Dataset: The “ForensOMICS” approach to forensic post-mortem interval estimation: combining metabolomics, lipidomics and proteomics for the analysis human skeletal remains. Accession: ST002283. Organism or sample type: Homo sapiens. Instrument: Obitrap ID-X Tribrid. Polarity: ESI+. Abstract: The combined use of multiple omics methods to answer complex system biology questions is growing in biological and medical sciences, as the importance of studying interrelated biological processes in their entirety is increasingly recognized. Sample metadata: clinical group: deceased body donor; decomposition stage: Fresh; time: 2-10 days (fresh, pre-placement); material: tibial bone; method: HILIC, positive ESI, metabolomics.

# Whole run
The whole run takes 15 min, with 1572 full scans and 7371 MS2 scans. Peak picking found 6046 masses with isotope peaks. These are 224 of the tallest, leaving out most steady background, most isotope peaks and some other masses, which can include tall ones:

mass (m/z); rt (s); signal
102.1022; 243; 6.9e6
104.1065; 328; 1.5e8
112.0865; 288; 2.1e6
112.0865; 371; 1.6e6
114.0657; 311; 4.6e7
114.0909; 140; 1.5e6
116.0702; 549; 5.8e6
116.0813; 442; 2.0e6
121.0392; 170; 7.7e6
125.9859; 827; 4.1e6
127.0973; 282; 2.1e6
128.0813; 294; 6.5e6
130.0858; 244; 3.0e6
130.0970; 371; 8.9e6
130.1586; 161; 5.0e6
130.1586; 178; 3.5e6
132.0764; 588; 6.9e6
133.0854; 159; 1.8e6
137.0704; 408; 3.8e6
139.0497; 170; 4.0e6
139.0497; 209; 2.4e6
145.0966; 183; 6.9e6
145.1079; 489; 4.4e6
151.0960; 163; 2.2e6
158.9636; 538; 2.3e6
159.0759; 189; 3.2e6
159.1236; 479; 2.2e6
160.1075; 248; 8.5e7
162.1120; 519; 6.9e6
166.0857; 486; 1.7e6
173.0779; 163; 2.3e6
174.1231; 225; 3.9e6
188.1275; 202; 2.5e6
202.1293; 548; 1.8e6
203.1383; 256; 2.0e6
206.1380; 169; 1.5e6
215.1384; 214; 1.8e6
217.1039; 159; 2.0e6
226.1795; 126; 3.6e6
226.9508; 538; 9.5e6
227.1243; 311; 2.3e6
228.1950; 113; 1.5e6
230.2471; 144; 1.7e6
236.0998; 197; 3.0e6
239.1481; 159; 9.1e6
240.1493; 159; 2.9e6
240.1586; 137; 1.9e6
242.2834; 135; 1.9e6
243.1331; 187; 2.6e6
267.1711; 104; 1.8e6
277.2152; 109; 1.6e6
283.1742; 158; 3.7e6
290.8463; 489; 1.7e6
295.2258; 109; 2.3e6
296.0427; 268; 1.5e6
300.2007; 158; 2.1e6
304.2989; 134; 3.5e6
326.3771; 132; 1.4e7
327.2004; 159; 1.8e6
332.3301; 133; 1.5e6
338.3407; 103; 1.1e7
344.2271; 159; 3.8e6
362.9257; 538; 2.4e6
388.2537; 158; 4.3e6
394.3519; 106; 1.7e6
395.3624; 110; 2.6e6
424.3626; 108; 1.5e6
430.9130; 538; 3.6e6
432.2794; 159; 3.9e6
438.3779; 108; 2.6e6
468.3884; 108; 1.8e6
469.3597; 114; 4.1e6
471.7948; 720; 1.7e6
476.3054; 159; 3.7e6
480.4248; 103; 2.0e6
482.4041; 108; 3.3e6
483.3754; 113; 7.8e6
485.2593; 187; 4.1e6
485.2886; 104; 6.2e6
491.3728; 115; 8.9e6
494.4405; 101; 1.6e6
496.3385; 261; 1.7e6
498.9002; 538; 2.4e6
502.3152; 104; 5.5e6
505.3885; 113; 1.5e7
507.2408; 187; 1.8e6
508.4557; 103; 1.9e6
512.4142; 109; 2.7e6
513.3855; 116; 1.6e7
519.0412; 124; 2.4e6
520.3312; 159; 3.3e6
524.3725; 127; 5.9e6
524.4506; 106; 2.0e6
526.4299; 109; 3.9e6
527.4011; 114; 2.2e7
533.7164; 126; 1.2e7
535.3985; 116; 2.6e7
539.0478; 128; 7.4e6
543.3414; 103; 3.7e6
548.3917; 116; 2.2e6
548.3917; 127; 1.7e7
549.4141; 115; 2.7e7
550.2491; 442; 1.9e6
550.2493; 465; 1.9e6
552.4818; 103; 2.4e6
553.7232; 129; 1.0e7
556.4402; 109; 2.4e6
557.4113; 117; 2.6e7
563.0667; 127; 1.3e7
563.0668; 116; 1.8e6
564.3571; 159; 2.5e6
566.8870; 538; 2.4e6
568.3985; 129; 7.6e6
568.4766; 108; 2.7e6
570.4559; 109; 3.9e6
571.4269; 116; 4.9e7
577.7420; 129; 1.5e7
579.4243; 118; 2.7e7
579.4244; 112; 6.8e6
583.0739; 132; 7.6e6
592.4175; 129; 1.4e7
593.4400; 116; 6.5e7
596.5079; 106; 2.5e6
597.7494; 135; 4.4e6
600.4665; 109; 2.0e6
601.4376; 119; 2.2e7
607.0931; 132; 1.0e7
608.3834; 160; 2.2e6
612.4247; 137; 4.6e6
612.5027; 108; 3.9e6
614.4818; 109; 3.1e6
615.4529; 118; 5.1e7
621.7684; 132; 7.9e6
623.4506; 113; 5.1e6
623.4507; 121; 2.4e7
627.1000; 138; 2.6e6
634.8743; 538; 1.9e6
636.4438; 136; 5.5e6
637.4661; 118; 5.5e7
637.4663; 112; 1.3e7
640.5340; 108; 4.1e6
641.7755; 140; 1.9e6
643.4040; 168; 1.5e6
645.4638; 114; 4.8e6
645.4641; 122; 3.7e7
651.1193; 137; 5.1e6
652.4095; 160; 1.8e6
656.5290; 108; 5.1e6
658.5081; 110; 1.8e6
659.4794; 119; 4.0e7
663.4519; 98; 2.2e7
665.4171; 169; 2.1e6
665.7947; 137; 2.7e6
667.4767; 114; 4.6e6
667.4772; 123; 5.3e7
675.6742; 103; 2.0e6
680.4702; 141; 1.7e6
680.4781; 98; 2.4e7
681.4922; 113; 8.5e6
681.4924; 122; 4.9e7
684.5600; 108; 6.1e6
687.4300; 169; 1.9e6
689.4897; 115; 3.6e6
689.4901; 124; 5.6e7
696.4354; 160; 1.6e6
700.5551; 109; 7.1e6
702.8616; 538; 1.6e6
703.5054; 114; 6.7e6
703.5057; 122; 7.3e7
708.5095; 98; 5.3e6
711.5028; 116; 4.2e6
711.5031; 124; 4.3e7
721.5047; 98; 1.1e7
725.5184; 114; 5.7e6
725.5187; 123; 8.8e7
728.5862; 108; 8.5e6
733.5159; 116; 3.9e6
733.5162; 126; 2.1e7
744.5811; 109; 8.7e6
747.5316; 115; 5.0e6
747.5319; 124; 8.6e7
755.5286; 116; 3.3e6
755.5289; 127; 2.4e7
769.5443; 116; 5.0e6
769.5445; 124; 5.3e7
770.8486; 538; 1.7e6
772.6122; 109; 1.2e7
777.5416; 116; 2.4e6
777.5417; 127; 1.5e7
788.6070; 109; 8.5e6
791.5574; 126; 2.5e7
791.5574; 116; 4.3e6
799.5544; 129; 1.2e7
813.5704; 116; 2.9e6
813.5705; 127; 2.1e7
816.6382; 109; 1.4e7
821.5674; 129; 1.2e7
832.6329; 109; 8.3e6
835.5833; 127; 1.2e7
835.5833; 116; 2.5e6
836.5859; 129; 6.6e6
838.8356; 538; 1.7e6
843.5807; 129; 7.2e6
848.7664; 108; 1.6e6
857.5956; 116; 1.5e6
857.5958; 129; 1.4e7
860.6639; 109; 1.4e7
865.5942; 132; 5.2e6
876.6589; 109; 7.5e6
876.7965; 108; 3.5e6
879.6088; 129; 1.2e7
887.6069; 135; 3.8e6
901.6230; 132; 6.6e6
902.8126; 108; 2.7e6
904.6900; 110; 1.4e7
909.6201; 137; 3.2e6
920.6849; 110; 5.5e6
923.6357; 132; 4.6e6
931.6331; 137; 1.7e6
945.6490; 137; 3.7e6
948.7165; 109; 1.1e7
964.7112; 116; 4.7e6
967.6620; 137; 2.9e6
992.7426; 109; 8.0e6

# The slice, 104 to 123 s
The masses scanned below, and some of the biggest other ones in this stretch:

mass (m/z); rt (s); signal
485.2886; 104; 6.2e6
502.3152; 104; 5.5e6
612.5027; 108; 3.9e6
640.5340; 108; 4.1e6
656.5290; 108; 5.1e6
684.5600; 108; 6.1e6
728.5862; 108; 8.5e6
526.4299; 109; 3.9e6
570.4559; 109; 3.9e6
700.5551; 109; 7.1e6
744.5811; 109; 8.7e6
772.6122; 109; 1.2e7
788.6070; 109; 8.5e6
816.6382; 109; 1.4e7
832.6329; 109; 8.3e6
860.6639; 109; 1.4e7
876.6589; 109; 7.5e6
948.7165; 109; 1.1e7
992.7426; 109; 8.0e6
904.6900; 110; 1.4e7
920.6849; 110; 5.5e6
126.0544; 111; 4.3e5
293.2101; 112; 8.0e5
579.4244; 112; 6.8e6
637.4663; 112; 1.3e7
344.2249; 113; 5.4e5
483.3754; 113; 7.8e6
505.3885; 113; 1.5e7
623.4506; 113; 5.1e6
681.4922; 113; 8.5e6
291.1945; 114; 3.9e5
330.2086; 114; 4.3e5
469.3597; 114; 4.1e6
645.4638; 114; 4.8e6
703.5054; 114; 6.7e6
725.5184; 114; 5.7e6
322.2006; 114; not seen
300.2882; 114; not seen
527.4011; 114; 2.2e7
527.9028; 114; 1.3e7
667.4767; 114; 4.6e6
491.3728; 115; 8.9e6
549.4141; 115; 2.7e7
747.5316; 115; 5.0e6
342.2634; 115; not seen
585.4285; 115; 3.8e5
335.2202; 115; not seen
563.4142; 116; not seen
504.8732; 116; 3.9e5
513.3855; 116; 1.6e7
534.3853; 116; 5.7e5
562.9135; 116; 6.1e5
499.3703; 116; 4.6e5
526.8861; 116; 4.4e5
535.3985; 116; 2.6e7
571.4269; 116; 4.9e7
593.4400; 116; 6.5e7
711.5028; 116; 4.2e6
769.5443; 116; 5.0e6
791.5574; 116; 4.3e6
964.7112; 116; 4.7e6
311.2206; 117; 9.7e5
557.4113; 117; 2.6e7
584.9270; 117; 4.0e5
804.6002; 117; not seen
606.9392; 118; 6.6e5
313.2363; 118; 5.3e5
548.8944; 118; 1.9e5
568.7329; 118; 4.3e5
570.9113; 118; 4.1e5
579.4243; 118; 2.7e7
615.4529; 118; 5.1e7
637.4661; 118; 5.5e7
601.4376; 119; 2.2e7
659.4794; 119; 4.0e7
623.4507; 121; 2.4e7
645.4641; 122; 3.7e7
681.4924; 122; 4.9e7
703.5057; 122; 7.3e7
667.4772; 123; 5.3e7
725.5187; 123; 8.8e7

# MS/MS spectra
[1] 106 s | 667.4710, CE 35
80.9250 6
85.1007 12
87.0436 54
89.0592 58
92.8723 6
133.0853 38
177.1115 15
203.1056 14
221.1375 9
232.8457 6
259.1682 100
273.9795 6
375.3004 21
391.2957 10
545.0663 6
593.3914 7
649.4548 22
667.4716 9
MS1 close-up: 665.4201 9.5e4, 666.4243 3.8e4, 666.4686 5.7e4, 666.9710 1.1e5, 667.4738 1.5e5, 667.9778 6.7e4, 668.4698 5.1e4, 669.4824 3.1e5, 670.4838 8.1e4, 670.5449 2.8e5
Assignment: Unassigned. The spectrum may be mixed.

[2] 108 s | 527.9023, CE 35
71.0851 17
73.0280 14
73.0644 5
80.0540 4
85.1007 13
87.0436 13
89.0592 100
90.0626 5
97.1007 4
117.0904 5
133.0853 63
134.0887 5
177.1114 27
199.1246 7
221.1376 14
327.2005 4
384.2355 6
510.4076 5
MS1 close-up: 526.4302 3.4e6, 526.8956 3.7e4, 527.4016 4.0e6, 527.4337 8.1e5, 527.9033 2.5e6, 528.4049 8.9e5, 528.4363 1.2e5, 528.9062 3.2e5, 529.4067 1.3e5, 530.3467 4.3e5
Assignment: No confident match or formula. The spectrum may be mixed.

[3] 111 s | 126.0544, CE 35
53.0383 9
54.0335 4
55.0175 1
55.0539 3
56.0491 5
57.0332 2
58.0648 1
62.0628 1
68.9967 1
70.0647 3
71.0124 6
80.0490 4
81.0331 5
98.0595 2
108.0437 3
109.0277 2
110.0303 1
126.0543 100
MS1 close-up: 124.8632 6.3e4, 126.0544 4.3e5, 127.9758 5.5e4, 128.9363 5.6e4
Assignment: C6H8NO2+; most likely C6H7NO2 as [M+H]+. No structure assigned.
Structure candidates for C6H7NO2 [M+H]+, most likely first:
2-methyl-4H-1,4-oxazepin-5-one, CC1=CNC(=O)C=CO1, p=0.06
Cc1occc(=O)c1N (in silico), p=0.04
Cc1c(N)occc1=O (in silico), p=0.03
none of these, p=0.87
Annotated peaks:
m/z 53.0383 C4H5+ loss of C2H3NO2
m/z 54.0335 C3H4N+ loss of C3H4O2
m/z 55.0175 C3H3O+ loss of C3H5NO
m/z 55.0539 C4H7+ loss of C2HNO2
m/z 56.0491 C3H6N+ loss of C3H2O2
m/z 57.0332 C3H5O+ loss of C3H3NO
m/z 68.9967 C3HO2+ loss of C3H7N
m/z 70.0647 C4H8N+ loss of C2O2
m/z 71.0124 C3H3O2+ loss of C3H5N
m/z 80.0490 C5H6N+ loss of CH2O2
m/z 81.0331 C5H5O+ loss of CH3NO
m/z 98.0595 C5H8NO+ loss of CO
m/z 108.0437 C6H6NO+ loss of H2O
m/z 109.0277 C6H5O2+ loss of NH3
m/z 126.0543 precursor

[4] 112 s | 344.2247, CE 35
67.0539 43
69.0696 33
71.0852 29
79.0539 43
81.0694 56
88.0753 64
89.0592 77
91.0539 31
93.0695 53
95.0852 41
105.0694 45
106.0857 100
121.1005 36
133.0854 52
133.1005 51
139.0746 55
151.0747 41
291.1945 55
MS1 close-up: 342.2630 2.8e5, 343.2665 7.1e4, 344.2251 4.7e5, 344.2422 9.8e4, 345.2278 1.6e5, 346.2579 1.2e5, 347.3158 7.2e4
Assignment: Best ion formula, uncertain: C18H34NO3S+. The call may need more than this one scan.
Annotated peaks:
m/z 67.0539 C5H7+
m/z 69.0696 C5H9+
m/z 71.0852 C5H11+
m/z 79.0539 C6H7+
m/z 81.0694 C6H9+
m/z 88.0753 C4H10NO+
m/z 91.0539 C7H7+
m/z 93.0695 C7H9+
m/z 95.0852 C7H11+
m/z 105.0694 C8H9+
m/z 106.0857 C4H12NO2+
m/z 121.1005 C9H13+
m/z 133.1005 C10H13+
m/z 139.0746 C8H11O2+
m/z 151.0747 C9H11O2+

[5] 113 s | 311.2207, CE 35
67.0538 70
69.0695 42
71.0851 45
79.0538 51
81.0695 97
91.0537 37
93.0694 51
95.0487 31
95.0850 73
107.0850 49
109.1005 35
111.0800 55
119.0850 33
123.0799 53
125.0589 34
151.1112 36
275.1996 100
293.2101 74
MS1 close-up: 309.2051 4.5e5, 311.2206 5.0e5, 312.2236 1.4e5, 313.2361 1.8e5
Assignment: Composition C18H31O4+; not identified further.
Annotated peaks:
m/z 67.0538 C5H7+
m/z 69.0695 C5H9+
m/z 71.0851 C5H11+
m/z 79.0538 C6H7+
m/z 81.0695 C6H9+
m/z 91.0537 C7H7+
m/z 93.0694 C7H9+
m/z 95.0487 C6H7O+
m/z 95.0850 C7H11+
m/z 107.0850 C8H11+
m/z 109.1005 C8H13+
m/z 111.0800 C7H11O+
m/z 119.0850 C9H11+ loss of C9H20O4
m/z 123.0799 C8H11O+ loss of C10H20O3
m/z 125.0589 C7H9O2+ loss of C11H22O2
m/z 151.1112 C10H15O+ loss of C8H16O3
m/z 275.1996 C18H27O2+ loss of 2 H2O
m/z 293.2101 C18H29O3+ loss of H2O

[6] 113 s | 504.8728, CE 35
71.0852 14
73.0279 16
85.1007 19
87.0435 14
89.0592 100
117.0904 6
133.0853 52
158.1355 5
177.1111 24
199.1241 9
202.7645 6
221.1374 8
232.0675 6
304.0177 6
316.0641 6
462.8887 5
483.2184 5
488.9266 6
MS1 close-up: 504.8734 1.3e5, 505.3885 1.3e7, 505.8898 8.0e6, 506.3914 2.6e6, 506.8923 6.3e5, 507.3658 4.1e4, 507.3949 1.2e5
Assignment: Not annotated. The spectrum may be mixed.

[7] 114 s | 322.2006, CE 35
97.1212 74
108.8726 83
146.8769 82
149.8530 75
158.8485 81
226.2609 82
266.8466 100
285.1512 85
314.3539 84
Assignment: Best ion formula, uncertain: C18H28NO4+. Some main peaks are unassigned, so the spectrum may be mixed.

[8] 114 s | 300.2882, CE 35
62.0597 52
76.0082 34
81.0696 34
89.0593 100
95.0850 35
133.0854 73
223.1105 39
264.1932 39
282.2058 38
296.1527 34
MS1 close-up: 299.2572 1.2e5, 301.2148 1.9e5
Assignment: Fragments are those of a N-acylethanolamine. Mass fits NAE 16:0, C18H37NO2, as [M+H]+.
Annotated peaks:
m/z 62.0597 C2H8NO+
m/z 81.0696 C6H9+
m/z 95.0850 C7H11+

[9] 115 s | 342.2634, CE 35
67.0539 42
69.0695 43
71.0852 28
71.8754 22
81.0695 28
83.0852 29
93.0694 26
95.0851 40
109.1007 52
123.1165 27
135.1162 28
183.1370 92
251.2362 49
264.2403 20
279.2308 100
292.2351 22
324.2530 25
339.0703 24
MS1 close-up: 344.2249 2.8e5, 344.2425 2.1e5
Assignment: Composition C19H36NO4+; not identified further.
Annotated peaks:
m/z 67.0539 C5H7+
m/z 69.0695 C5H9+
m/z 71.0852 C5H11+
m/z 81.0695 C6H9+
m/z 83.0852 C6H11+
m/z 93.0694 C7H9+
m/z 95.0851 C7H11+
m/z 109.1007 C8H13+
m/z 123.1165 C9H15+
m/z 135.1162 C10H15+
m/z 183.1370 C11H19O2+ loss of C8H17NO2
m/z 251.2362 C17H31O+ loss of C2H5NO3
m/z 279.2308 C18H31O2+ loss of CH5NO2

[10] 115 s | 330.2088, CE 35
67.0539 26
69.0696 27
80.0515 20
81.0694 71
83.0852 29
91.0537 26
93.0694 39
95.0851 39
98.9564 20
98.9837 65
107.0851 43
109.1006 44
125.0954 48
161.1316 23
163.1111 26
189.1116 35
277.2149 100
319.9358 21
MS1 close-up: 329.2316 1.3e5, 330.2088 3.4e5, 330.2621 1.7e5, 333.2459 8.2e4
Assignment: Not annotated.

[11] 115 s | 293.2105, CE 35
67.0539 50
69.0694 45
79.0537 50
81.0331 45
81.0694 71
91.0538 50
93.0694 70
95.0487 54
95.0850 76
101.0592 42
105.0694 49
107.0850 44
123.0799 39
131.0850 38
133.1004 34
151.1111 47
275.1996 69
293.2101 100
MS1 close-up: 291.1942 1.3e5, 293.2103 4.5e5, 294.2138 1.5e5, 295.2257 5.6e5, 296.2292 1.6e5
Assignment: Composition C18H29O3+; not identified further.
Annotated peaks:
m/z 67.0539 C5H7+
m/z 69.0694 C5H9+
m/z 79.0537 C6H7+
m/z 81.0331 C5H5O+
m/z 81.0694 C6H9+
m/z 91.0538 C7H7+
m/z 93.0694 C7H9+
m/z 95.0487 C6H7O+ loss of C12H22O2
m/z 95.0850 C7H11+ loss of C11H18O3
m/z 101.0592 C5H9O2+ loss of C13H20O
m/z 105.0694 C8H9+ loss of C10H20O3
m/z 107.0850 C8H11+ loss of C10H18O3
m/z 123.0799 C8H11O+ loss of C10H18O2
m/z 131.0850 C10H11+ loss of C8H18O3
m/z 133.1004 C10H13+ loss of C8H16O3
m/z 151.1111 C10H15O+ loss of C8H14O2
m/z 275.1996 C18H27O2+ loss of H2O
m/z 293.2101 precursor

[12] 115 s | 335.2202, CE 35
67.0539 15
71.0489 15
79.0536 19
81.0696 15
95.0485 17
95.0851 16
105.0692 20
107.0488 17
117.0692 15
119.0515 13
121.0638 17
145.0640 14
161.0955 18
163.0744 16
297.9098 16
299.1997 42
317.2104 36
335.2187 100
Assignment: Composition C20H31O4+; not identified further.
Annotated peaks:
m/z 67.0539 C5H7+
m/z 71.0489 C4H7O+
m/z 79.0536 C6H7+
m/z 81.0696 C6H9+
m/z 95.0485 C6H7O+
m/z 95.0851 C7H11+
m/z 105.0692 C8H9+
m/z 107.0488 C7H7O+
m/z 117.0692 C9H9+
m/z 121.0638 C8H9O+
m/z 145.0640 C10H9O+ loss of C10H22O3
m/z 161.0955 C11H13O+ loss of C9H18O3
m/z 163.0744 C10H11O2+ loss of C10H20O2
m/z 299.1997 C20H27O2+ loss of 2 H2O
m/z 317.2104 C20H29O3+ loss of H2O
m/z 335.2187 precursor

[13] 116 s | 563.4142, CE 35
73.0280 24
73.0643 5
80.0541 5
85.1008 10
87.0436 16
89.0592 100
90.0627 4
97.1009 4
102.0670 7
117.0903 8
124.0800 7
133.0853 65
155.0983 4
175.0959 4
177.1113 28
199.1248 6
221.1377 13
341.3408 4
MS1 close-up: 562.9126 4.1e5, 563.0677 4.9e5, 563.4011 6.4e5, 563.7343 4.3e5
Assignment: Ranked ion formulas (unconfirmed): C30H59O9+ 0.71. Top candidate: [M+H]+ of C30H58O9. If C30H59O9+: fragment formulas: 341.3408 C22H45O2+, 221.1377 C10H21O5+, 177.1113 C8H17O4+, 133.0853 C6H13O3+, 117.0903 C6H13O2+, 89.0592 C4H9O2+, 87.0436 C4H7O2+, 85.1008 C6H13+, 73.0643 C4H9O+, 73.0280 C3H5O2+.

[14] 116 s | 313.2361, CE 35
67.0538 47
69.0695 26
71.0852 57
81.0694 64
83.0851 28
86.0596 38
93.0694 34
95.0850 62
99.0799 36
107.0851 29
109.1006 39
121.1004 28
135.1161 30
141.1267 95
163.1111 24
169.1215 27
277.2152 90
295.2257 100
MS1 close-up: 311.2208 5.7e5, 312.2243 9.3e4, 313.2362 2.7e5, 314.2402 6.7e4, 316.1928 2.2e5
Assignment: Composition C18H33O4+; not identified further.
Annotated peaks:
m/z 67.0538 C5H7+
m/z 69.0695 C5H9+
m/z 71.0852 C5H11+
m/z 81.0694 C6H9+
m/z 83.0851 C6H11+
m/z 93.0694 C7H9+
m/z 95.0850 C7H11+
m/z 99.0799 C6H11O+
m/z 107.0851 C8H11+
m/z 109.1006 C8H13+
m/z 121.1004 C9H13+ loss of C9H20O4
m/z 135.1161 C10H15+ loss of C8H18O4
m/z 141.1267 C9H17O+ loss of C9H16O3
m/z 163.1111 C11H15O+
m/z 169.1215 C10H17O2+ loss of C8H16O2
m/z 277.2152 C18H29O2+ loss of 2 H2O
m/z 295.2257 C18H31O3+ loss of H2O

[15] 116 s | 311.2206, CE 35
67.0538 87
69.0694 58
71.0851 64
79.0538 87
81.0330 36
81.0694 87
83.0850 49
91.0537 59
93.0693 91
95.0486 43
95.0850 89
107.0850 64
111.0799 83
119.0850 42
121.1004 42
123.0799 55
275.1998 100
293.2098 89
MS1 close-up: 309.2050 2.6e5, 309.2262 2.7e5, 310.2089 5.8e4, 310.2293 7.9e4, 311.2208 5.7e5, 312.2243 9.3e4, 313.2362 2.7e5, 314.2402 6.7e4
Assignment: Composition C18H31O4+; not identified further.
Annotated peaks:
m/z 67.0538 C5H7+
m/z 69.0694 C5H9+
m/z 71.0851 C5H11+
m/z 79.0538 C6H7+
m/z 81.0330 C5H5O+
m/z 81.0694 C6H9+
m/z 83.0850 C6H11+
m/z 91.0537 C7H7+
m/z 93.0693 C7H9+
m/z 95.0486 C6H7O+
m/z 95.0850 C7H11+
m/z 107.0850 C8H11+
m/z 111.0799 C7H11O+
m/z 119.0850 C9H11+ loss of C9H20O4
m/z 121.1004 C9H13+ loss of C9H18O4
m/z 123.0799 C8H11O+ loss of C10H20O3
m/z 275.1998 C18H27O2+ loss of 2 H2O
m/z 293.2098 C18H29O3+ loss of H2O

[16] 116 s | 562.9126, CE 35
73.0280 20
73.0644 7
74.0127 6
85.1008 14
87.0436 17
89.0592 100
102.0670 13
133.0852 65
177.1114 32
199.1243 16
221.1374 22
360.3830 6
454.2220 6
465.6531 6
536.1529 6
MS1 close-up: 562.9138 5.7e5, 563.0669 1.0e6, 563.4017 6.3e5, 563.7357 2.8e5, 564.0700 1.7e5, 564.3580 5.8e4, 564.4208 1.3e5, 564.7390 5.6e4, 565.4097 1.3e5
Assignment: No confident match or formula. The spectrum may be mixed.

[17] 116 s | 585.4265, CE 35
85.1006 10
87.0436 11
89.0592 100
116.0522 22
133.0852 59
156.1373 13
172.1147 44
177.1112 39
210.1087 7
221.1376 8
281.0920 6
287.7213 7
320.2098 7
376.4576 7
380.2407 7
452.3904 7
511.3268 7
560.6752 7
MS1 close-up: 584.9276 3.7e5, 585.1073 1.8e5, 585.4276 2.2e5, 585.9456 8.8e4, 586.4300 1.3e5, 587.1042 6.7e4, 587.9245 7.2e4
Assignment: Not annotated. The spectrum may be mixed.

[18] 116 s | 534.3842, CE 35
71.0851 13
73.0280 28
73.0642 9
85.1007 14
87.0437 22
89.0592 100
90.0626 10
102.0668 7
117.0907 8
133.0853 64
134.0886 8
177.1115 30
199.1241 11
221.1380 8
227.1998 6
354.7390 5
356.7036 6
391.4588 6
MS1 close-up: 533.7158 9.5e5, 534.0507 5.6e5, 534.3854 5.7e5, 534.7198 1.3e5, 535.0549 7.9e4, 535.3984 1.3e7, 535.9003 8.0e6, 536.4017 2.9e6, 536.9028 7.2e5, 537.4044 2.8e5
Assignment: Unassigned. The spectrum may be mixed.

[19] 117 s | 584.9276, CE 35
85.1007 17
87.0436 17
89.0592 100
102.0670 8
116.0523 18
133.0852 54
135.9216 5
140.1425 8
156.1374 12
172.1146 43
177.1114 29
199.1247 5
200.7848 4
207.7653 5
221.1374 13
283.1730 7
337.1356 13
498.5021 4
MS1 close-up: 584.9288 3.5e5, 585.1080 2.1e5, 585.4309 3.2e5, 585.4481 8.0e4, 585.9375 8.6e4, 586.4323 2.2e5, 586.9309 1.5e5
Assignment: Unknown. The spectrum may be mixed.

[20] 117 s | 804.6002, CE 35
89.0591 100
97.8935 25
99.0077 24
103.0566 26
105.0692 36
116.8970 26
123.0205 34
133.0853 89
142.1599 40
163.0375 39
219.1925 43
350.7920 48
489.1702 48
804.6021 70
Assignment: No confident match or formula.

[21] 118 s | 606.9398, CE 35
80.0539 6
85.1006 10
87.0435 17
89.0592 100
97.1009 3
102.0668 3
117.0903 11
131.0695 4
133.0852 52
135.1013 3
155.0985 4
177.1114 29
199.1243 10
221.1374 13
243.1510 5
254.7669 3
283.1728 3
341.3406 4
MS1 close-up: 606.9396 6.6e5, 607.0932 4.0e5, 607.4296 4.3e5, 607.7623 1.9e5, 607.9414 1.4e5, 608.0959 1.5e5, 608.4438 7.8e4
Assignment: Not annotated. The spectrum may be mixed.

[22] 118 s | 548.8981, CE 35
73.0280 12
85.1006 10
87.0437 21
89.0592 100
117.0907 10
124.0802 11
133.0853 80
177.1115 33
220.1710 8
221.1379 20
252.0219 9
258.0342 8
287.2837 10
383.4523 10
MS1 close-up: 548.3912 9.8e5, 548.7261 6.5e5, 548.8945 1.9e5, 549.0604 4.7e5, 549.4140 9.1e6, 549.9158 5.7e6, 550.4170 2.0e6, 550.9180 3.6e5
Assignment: Not annotated. The spectrum may be mixed.

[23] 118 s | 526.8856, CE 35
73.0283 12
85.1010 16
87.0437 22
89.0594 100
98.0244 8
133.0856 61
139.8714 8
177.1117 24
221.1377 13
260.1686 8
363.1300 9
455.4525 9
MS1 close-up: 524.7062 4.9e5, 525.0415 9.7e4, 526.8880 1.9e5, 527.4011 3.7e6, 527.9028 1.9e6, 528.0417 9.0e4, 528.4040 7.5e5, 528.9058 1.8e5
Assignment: Unassigned. The spectrum may be mixed.

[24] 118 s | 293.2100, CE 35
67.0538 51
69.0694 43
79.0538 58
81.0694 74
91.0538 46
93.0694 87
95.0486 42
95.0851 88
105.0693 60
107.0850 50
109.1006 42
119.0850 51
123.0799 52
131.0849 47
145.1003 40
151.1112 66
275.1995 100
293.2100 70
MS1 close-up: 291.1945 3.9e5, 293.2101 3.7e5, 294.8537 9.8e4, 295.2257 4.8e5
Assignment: Composition C18H29O3+; not identified further.
Annotated peaks:
m/z 67.0538 C5H7+
m/z 69.0694 C5H9+
m/z 79.0538 C6H7+
m/z 81.0694 C6H9+
m/z 91.0538 C7H7+
m/z 93.0694 C7H9+
m/z 95.0486 C6H7O+ loss of C12H22O2
m/z 95.0851 C7H11+ loss of C11H18O3
m/z 105.0693 C8H9+ loss of C10H20O3
m/z 107.0850 C8H11+ loss of C10H18O3
m/z 109.1006 C8H13+ loss of C10H16O3
m/z 119.0850 C9H11+ loss of C9H18O3
m/z 123.0799 C8H11O+ loss of C10H18O2
m/z 131.0849 C10H11+ loss of C8H18O3
m/z 145.1003 C11H13+ loss of C7H16O3
m/z 151.1112 C10H15O+ loss of C8H14O2
m/z 275.1995 C18H27O2+ loss of H2O
m/z 293.2100 precursor

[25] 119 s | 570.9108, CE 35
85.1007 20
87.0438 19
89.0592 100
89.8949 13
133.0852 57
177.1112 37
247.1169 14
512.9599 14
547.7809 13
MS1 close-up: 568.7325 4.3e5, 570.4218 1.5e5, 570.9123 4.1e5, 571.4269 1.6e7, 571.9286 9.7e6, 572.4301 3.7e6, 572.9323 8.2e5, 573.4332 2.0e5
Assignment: Unknown. The spectrum may be mixed.

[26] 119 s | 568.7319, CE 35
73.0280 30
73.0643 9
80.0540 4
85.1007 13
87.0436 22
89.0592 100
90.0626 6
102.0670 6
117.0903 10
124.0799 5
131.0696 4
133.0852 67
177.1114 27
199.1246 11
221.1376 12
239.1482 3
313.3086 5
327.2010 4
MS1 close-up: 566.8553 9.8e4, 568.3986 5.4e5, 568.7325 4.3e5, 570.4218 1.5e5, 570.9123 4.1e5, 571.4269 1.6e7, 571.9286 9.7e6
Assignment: Unassigned. The spectrum may be mixed.

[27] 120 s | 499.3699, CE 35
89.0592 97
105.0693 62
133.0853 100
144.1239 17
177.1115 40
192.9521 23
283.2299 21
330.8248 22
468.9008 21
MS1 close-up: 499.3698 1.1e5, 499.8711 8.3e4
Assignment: Likely multiply charged ion. This ion alone may not settle the call.

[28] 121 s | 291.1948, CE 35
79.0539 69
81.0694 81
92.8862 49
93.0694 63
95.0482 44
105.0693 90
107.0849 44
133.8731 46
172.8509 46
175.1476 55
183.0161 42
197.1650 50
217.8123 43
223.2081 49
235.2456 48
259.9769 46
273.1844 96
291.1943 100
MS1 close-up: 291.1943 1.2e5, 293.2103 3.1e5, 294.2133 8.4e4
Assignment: Composition C18H27O3+; not identified further.
Structure candidates for C18H26O3 [M+H]+, most likely first:
oxabolone, CC12CCC3C4CCC(=O)C(O)=C4CCC3C1CCC2O, p=0.13
CC12CCCC1C1CCC3=C(O)C(=O)CC(O)C3C1CC2, p=0.07
none of these, p=0.80
Annotated peaks:
m/z 79.0539 C6H7+
m/z 81.0694 C6H9+
m/z 93.0694 C7H9+ loss of C11H18O3
m/z 95.0482 C6H7O+ loss of C12H20O2
m/z 105.0693 C8H9+ loss of C10H18O3
m/z 107.0849 C8H11+ loss of C10H16O3
m/z 175.1476 C13H19+ loss of C5H8O3
m/z 273.1844 C18H25O2+ loss of H2O
m/z 291.1943 precursor

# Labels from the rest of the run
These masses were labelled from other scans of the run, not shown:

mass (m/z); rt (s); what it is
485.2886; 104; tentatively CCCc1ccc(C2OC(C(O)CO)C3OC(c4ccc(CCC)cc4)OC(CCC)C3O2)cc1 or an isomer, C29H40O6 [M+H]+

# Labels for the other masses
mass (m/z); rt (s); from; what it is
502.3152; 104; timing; probably [M+NH4]+ of the molecule that gives 485.2886 (C29H40O6)
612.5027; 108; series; likely an ethoxylated polymer, in a series with steps of C2H4O
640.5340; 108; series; likely an ethoxylated polymer, in a series with steps of C2H4O
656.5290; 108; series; likely an ethoxylated polymer, in a series with steps of C2H4O
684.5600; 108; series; likely an ethoxylated polymer, in a series with steps of C2H4O
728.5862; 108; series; likely an ethoxylated polymer, in a series with steps of C2H4O
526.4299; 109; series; likely an ethoxylated polymer, in a series with steps of C2H4O
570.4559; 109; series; likely an ethoxylated polymer, in a series with steps of C2H4O
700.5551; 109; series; likely an ethoxylated polymer, in a series with steps of C2H4O
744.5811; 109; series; likely an ethoxylated polymer, in a series with steps of C2H4O
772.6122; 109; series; likely an ethoxylated polymer, in a series with steps of C2H4O
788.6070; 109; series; likely an ethoxylated polymer, in a series with steps of C2H4O
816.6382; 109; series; likely an ethoxylated polymer, in a series with steps of C2H4O
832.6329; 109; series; likely an ethoxylated polymer, in a series with steps of C2H4O
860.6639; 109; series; likely an ethoxylated polymer, in a series with steps of C2H4O
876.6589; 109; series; likely an ethoxylated polymer, in a series with steps of C2H4O
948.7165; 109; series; likely an ethoxylated polymer, in a series with steps of C2H4O
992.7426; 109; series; likely an ethoxylated polymer, in a series with steps of C2H4O
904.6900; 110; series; likely an ethoxylated polymer, in a series with steps of C2H4O
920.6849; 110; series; likely an ethoxylated polymer, in a series with steps of C2H4O
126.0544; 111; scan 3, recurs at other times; probably C6H7NO2 [M+H]+ (perhaps background, or a peak's tail)
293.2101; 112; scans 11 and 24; C18H29O3+
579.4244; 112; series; likely an ethoxylated polymer, in a series with steps of C2H4O
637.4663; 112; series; likely an ethoxylated polymer, in a series with steps of C2H4O
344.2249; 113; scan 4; tentatively C18H34NO3S+
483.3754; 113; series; likely an ethoxylated polymer, in a series with steps of C2H4O
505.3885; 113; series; likely an ethoxylated polymer, in a series with steps of C2H4O
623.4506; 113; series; likely an ethoxylated polymer, in a series with steps of C2H4O
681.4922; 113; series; likely an ethoxylated polymer, in a series with steps of C2H4O
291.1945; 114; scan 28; C18H27O3+, in a PEG-type series, so probably a contaminant
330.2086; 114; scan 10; not assigned
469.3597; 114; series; likely an ethoxylated polymer, in a series with steps of C2H4O
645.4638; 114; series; likely an ethoxylated polymer, in a series with steps of C2H4O
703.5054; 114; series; likely an ethoxylated polymer, in a series with steps of C2H4O
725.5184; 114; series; likely an ethoxylated polymer, in a series with steps of C2H4O
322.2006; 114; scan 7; tentatively C18H28NO4+ (the spectrum may be mixed) (not in the survey scan, so doubtful)
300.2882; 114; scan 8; NAE 16:0, C18H37NO2 [M+H]+ (not in the survey scan, so doubtful)
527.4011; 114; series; likely an ethoxylated polymer, in a series with steps of C2H4O
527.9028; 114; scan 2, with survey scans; probably an isotope peak of 527.4011
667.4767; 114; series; likely an ethoxylated polymer, in a series with steps of C2H4O
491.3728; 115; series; likely an ethoxylated polymer, in a series with steps of C2H4O
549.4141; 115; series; likely an ethoxylated polymer, in a series with steps of C2H4O
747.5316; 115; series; likely an ethoxylated polymer, in a series with steps of C2H4O
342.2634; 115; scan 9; C19H36NO4+ (not in the survey scan, so doubtful)
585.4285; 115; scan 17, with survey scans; probably an isotope peak of 584.9270
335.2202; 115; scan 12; C20H31O4+ (not in the survey scan, so doubtful)
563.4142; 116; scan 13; not assigned
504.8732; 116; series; likely an ethoxylated polymer, in a series with steps of C2H4O
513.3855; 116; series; likely an ethoxylated polymer, in a series with steps of C2H4O
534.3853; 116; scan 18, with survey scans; probably an isotope peak of 533.7161
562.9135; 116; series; likely an ethoxylated polymer, in a series with steps of C2H4O
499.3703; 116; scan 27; probably a multiply charged ion, in a PEG-type series, so probably a contaminant
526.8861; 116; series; likely an ethoxylated polymer, in a series with steps of C2H4O
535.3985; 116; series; likely an ethoxylated polymer, in a series with steps of C2H4O
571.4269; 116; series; likely an ethoxylated polymer, in a series with steps of C2H4O
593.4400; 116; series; likely an ethoxylated polymer, in a series with steps of C2H4O
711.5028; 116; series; likely an ethoxylated polymer, in a series with steps of C2H4O
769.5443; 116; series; likely an ethoxylated polymer, in a series with steps of C2H4O
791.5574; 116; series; likely an ethoxylated polymer, in a series with steps of C2H4O
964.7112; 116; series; likely an ethoxylated polymer, in a series with steps of C2H4O
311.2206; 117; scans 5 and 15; C18H31O4+
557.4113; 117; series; likely an ethoxylated polymer, in a series with steps of C2H4O
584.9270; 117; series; likely an ethoxylated polymer, in a series with steps of C2H4O
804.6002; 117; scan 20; not assigned
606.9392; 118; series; likely an ethoxylated polymer, in a series with steps of C2H4O
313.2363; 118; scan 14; C18H33O4+
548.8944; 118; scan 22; not assigned
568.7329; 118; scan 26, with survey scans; probably an isotope peak of 568.3986
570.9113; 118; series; likely an ethoxylated polymer, in a series with steps of C2H4O
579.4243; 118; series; likely an ethoxylated polymer, in a series with steps of C2H4O
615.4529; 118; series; likely an ethoxylated polymer, in a series with steps of C2H4O
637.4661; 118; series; likely an ethoxylated polymer, in a series with steps of C2H4O
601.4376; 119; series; likely an ethoxylated polymer, in a series with steps of C2H4O
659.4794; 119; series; likely an ethoxylated polymer, in a series with steps of C2H4O
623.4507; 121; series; likely an ethoxylated polymer, in a series with steps of C2H4O
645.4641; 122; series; likely an ethoxylated polymer, in a series with steps of C2H4O
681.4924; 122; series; likely an ethoxylated polymer, in a series with steps of C2H4O
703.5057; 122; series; likely an ethoxylated polymer, in a series with steps of C2H4O
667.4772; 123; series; likely an ethoxylated polymer, in a series with steps of C2H4O
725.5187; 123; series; likely an ethoxylated polymer, in a series with steps of C2H4O

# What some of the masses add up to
- At 104 s, 2 masses probably come from one molecule, tentatively CCCc1ccc(C2OC(C(O)CO)C3OC(c4ccc(CCC)cc4)OC(CCC)C3O2)cc1 or an isomer (C29H40O6): 485.2886 [M+H]+ and 502.3152 [M+NH4]+.